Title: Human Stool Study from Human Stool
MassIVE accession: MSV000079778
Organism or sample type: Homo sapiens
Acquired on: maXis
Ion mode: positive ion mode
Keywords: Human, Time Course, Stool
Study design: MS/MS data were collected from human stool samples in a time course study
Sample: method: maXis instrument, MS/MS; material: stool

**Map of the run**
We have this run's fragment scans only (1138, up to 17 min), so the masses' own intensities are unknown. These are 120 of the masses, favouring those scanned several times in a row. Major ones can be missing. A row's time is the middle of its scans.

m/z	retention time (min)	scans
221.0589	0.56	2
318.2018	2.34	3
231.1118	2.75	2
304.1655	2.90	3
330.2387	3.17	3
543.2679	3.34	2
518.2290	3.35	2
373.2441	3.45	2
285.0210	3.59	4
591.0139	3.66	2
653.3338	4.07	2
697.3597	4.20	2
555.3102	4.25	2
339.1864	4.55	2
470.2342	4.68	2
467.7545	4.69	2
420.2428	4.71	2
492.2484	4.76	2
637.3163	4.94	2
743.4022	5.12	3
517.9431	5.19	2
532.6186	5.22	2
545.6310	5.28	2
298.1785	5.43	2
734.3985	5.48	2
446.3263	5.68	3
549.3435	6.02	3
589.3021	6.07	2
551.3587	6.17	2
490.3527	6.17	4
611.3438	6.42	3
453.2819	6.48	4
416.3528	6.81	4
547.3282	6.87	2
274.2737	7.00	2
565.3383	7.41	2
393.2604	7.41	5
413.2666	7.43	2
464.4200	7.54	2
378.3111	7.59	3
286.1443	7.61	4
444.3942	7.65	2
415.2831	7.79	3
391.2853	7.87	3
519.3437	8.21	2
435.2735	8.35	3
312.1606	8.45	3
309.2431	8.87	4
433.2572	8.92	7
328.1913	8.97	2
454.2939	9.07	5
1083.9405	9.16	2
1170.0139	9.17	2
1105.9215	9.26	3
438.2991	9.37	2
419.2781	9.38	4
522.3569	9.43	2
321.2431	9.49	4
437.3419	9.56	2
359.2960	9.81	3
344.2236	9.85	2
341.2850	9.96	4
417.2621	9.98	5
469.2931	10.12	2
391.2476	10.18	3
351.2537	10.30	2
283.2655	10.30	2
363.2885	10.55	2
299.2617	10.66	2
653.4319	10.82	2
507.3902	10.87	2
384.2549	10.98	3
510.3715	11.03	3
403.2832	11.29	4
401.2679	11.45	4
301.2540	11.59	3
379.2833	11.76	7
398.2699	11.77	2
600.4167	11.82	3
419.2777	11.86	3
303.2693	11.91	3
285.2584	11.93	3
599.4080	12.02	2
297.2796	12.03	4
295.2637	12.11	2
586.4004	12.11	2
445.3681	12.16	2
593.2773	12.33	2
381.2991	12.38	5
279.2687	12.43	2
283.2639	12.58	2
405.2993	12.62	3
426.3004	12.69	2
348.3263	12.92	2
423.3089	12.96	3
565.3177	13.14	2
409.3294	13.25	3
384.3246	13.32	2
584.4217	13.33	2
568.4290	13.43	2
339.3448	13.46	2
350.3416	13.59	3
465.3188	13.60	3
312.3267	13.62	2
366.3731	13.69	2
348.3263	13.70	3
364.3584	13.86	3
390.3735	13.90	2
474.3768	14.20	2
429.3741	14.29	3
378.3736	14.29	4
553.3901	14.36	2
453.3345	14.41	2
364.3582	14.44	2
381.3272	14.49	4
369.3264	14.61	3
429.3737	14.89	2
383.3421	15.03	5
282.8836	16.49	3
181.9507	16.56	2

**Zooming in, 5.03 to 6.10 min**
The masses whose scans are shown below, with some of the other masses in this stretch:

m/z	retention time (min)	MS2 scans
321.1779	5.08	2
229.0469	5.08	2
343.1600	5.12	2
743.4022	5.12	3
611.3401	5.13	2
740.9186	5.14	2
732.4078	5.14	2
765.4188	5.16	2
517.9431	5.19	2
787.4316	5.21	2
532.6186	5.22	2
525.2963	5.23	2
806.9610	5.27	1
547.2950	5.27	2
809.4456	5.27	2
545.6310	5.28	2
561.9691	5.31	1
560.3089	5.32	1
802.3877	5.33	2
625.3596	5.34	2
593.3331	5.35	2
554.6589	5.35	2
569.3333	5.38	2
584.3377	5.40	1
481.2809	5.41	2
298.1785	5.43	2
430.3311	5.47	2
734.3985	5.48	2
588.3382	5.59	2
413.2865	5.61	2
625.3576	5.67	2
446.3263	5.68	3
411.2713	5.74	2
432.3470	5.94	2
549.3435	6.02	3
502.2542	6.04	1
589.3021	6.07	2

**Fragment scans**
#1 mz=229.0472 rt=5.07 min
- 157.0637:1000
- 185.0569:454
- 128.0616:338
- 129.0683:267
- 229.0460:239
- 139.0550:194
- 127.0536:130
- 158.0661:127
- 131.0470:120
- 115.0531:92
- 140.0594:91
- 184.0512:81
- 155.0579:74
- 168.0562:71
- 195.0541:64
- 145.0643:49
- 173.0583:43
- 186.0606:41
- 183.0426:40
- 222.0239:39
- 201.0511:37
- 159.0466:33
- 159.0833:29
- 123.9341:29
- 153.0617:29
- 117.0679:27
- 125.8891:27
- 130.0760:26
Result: Mass differences fit CO2 to 185.0569. Candidate ion formulas, none certain: C11H10NaO4+, score 0.16.

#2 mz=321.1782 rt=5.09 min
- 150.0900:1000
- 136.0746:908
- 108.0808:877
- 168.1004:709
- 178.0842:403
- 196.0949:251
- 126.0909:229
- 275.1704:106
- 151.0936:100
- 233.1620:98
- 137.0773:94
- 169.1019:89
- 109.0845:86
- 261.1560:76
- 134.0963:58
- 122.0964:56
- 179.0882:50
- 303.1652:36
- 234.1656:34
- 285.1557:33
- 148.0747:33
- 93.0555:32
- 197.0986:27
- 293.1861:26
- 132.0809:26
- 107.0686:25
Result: Small ions: 122.0964 C8H12N+, 108.0808 C7H10N+. Candidate ion formulas, none certain: C12H25N4O6+, score 0.09.

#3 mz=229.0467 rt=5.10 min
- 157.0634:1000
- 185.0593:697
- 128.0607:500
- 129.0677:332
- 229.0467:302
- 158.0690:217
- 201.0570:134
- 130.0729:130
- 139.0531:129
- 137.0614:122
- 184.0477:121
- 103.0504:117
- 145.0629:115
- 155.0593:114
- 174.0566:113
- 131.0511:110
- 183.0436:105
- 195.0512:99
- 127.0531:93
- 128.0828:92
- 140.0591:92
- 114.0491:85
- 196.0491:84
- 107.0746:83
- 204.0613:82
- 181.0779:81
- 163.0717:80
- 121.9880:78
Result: Small ions: 103.0504 C3H7N2O2+.

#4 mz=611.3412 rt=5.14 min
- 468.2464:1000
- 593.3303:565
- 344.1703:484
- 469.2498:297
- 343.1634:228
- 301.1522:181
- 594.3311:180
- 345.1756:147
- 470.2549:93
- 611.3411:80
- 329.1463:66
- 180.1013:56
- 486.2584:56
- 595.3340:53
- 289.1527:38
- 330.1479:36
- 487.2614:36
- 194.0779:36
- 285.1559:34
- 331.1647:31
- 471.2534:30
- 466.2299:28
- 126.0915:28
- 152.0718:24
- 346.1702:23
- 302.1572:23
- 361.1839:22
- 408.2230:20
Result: C33H47N4O7+; most likely C33H46N4O7 as [M+H]+. No structure assigned.

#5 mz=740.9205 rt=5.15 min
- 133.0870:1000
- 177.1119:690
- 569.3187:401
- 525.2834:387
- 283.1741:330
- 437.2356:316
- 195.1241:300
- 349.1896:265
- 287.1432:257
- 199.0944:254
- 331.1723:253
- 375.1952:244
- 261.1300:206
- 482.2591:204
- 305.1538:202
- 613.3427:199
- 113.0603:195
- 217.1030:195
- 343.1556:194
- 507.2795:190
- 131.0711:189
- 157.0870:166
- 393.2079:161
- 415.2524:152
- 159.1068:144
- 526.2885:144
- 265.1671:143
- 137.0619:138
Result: Small ions: 157.0870 C8H13O3+, 133.0870 C6H13O3+.

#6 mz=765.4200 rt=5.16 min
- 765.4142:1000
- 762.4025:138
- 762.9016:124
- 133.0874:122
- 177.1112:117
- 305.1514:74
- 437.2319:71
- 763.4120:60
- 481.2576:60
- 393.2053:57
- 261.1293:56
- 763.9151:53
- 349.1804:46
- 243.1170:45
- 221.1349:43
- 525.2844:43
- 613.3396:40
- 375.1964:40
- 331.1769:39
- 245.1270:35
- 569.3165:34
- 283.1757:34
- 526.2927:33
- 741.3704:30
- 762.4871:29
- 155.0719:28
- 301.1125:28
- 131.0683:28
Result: Small ions: 155.0719 C8H11O3+, 133.0874 C6H13O3+.

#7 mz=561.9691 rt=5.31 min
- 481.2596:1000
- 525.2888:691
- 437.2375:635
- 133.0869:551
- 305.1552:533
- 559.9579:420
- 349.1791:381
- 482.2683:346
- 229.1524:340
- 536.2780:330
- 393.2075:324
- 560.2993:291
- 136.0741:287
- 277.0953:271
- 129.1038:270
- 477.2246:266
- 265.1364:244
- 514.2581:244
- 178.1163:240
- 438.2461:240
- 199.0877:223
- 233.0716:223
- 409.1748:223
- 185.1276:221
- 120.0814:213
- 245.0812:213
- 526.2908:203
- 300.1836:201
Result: Small ions: 133.0869 C6H13O3+, 129.1038 C6H13N2O+, 120.0814 C8H10N+.

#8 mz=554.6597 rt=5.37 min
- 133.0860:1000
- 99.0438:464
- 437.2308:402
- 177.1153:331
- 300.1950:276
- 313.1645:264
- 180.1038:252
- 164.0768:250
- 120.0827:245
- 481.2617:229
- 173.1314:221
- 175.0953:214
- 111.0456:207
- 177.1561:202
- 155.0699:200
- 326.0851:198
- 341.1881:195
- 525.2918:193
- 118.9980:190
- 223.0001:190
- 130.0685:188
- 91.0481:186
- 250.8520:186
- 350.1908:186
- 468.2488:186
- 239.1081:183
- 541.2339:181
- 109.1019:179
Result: Small ions: 111.0456 C6H7O2+, 109.1019 C8H13+.

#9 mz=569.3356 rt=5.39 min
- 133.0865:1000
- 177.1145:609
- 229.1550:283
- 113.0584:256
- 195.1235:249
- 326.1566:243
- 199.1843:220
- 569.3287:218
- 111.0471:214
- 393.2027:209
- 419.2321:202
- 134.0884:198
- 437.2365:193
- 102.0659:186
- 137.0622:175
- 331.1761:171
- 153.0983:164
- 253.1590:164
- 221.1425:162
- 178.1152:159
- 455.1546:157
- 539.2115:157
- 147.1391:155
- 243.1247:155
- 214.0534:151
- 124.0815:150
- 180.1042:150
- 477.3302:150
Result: Small ions: 147.1391 C8H19O2+, 102.0659 C3H8N3O+.

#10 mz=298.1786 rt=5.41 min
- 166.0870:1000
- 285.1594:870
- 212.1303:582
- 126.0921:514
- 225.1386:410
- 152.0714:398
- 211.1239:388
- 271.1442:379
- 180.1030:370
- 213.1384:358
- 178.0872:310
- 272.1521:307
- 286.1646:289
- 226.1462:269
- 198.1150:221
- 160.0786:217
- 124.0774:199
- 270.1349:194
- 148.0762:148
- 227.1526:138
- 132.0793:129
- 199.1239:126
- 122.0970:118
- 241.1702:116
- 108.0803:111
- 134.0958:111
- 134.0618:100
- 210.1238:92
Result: Small ions: 122.0970 C8H12N+.

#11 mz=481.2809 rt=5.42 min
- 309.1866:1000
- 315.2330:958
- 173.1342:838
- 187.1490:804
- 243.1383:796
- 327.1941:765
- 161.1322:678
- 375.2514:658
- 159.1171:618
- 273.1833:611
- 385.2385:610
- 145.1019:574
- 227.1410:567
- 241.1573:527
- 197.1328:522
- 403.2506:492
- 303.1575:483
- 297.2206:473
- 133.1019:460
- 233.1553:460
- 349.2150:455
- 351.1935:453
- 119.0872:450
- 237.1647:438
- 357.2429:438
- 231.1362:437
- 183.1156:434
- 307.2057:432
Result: Ion formula probably C26H41O8+. Estimated probability 0.76.
Assigned peaks: 133.1019: C10H13+ | 145.1019: C11H13+ | 159.1171: C12H15+ | 161.1322: C12H17+ | 173.1342: C13H17+ | 187.1490: C14H19+ | 197.1328: C15H17+ | 233.1553: C15H21O2+ | 237.1647: C18H21+ | 243.1383: C16H19O2+ | 297.2206: C21H29O+ | 315.2330: C21H31O2+ | 357.2429: C23H33O3+ | 385.2385: C24H33O4+ | 403.2506: C24H35O5+

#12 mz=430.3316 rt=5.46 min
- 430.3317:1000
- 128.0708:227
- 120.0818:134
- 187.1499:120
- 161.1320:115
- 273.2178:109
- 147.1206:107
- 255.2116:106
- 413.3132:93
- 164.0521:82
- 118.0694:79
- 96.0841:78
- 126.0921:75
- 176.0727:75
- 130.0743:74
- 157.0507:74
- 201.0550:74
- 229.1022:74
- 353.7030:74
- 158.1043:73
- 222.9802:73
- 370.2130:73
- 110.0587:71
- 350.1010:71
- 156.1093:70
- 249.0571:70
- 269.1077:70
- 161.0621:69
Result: Ion formula probably C27H44NO3+.

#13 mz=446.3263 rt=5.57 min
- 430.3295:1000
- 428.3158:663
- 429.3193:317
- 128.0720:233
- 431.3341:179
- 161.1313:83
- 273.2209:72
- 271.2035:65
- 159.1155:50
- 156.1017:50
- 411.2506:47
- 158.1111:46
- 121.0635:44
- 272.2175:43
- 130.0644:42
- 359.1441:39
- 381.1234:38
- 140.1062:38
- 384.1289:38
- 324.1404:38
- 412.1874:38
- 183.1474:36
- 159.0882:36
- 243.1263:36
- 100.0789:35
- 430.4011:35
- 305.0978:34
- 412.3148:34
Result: Ion formula probably C27H44NO4+. This scan alone may not settle the call.

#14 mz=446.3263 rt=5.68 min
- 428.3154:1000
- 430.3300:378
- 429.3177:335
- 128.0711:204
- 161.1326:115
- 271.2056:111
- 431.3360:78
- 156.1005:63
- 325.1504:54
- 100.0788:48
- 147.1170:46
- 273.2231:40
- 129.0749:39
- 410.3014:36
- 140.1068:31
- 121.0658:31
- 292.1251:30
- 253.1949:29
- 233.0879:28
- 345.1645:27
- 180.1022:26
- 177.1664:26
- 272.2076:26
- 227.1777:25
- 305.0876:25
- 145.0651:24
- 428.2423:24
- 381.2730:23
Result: Ion formula probably C27H44NO4+. This scan alone may not settle the call. Estimated probability 0.89.
Assigned peaks: 128.0711: C6H10NO2+ | 147.1170: C11H15+ | 161.1326: C12H17+ | 271.2056: C19H27O+ | 428.3154: C27H42NO3+

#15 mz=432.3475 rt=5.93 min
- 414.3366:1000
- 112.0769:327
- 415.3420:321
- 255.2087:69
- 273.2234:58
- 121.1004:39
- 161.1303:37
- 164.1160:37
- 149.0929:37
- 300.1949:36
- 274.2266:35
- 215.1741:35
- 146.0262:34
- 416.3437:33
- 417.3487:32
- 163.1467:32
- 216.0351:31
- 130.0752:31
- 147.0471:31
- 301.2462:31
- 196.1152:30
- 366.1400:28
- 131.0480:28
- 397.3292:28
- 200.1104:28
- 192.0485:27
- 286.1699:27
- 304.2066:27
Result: Ion formula probably C27H46NO3+. This scan alone may not settle the call. Estimated probability 0.81.
Assigned peaks: 112.0769: C6H10NO+ | 273.2234: C19H29O+ | 414.3366: C27H44NO2+

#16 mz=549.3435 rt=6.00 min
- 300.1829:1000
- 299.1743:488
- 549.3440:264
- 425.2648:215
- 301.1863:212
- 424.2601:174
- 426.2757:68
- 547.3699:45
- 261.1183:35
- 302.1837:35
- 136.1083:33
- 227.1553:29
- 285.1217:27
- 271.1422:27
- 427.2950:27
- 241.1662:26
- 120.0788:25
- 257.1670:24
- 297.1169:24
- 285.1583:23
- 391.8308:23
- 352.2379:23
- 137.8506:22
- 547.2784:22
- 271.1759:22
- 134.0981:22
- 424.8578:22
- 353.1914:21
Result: C32H45N4O4+; most likely C32H44N4O4 as [M+H]+. No structure assigned. This scan alone may not settle the call. Estimated probability 0.71.
Assigned peaks: 299.1743: C13H23N4O4+ | 300.1829: C18H24N2O2+• | 424.2601: C25H34N3O3+ | 426.2757: C25H36N3O3+ | 549.3440: C32H45N4O4+ (precursor)

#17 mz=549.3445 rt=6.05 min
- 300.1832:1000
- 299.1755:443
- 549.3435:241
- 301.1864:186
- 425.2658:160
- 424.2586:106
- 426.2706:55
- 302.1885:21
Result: C32H45N4O4+; most likely C32H44N4O4 as [M+H]+. No structure assigned. This scan alone may not settle the call. Estimated probability 0.77.
Assigned peaks: 299.1755: C18H23N2O2+ | 300.1832: C18H24N2O2+• | 424.2586: C25H34N3O3+ | 549.3435: C32H45N4O4+ (precursor)

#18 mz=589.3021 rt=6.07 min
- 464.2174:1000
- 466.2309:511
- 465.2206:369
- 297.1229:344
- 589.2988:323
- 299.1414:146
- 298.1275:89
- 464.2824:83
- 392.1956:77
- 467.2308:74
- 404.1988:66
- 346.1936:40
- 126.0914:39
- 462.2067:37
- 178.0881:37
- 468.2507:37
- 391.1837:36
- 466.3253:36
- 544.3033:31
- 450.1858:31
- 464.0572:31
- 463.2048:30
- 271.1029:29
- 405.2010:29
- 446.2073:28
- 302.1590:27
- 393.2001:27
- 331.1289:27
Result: C33H41N4O6+; most likely C33H40N4O6 as [M+H]+. No structure assigned. Estimated probability 0.75.
Ranked candidates for C33H40N4O6 [M+H]+: CCC1=C(C)C(C=c2[nH]c(=Cc3[nH]c(CC4NC(=O)C(C)=C4CC)c(C)c3CCC(=O)O)c(CCC(=O)O)c2C)=NC1=O, p=44% | something else, p=56%
Assigned peaks: 297.1229: C17H17N2O3+ | 299.1414: C17H19N2O3+ | 404.1988: C24H26N3O3+ | 464.2174: C26H30N3O5+ | 464.2824: C29H38NO4+ | 467.2308: C25H31N4O5+ | 589.2988: C33H41N4O6+ (precursor)

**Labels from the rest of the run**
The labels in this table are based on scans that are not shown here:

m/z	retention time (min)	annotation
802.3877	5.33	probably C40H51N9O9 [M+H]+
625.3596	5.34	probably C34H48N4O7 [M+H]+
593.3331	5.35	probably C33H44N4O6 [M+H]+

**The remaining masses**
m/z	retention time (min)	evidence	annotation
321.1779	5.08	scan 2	unknown
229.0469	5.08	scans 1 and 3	unknown
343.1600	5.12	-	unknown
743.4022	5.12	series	probably an ethoxylated polymer, one of a series with steps of C2H4O
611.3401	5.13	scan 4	probably C33H46N4O7 [M+H]+
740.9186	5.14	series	probably an ethoxylated polymer, one of a series with steps of C2H4O
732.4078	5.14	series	probably an ethoxylated polymer, one of a series with steps of C2H4O
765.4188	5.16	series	probably an ethoxylated polymer, one of a series with steps of C2H4O
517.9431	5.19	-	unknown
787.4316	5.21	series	probably an ethoxylated polymer, one of a series with steps of C2H4O
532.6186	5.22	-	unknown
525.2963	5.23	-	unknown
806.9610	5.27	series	probably an ethoxylated polymer, one of a series with steps of C2H4O
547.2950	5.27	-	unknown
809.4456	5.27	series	probably an ethoxylated polymer, one of a series with steps of C2H4O
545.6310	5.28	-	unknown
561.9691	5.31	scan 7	unknown
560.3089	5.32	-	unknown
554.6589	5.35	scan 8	unknown
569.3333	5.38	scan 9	unknown
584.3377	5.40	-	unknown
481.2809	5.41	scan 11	tentatively C26H41O8+
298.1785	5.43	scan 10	unknown
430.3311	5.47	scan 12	tentatively C27H44NO3+
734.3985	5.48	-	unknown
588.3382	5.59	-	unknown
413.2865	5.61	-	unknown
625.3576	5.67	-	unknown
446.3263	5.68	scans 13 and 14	tentatively C27H44NO4+
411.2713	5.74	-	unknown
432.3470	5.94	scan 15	tentatively C27H46NO3+
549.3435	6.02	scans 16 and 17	probably C32H44N4O4 [M+H]+
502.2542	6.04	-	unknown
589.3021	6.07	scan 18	probably C33H40N4O6 [M+H]+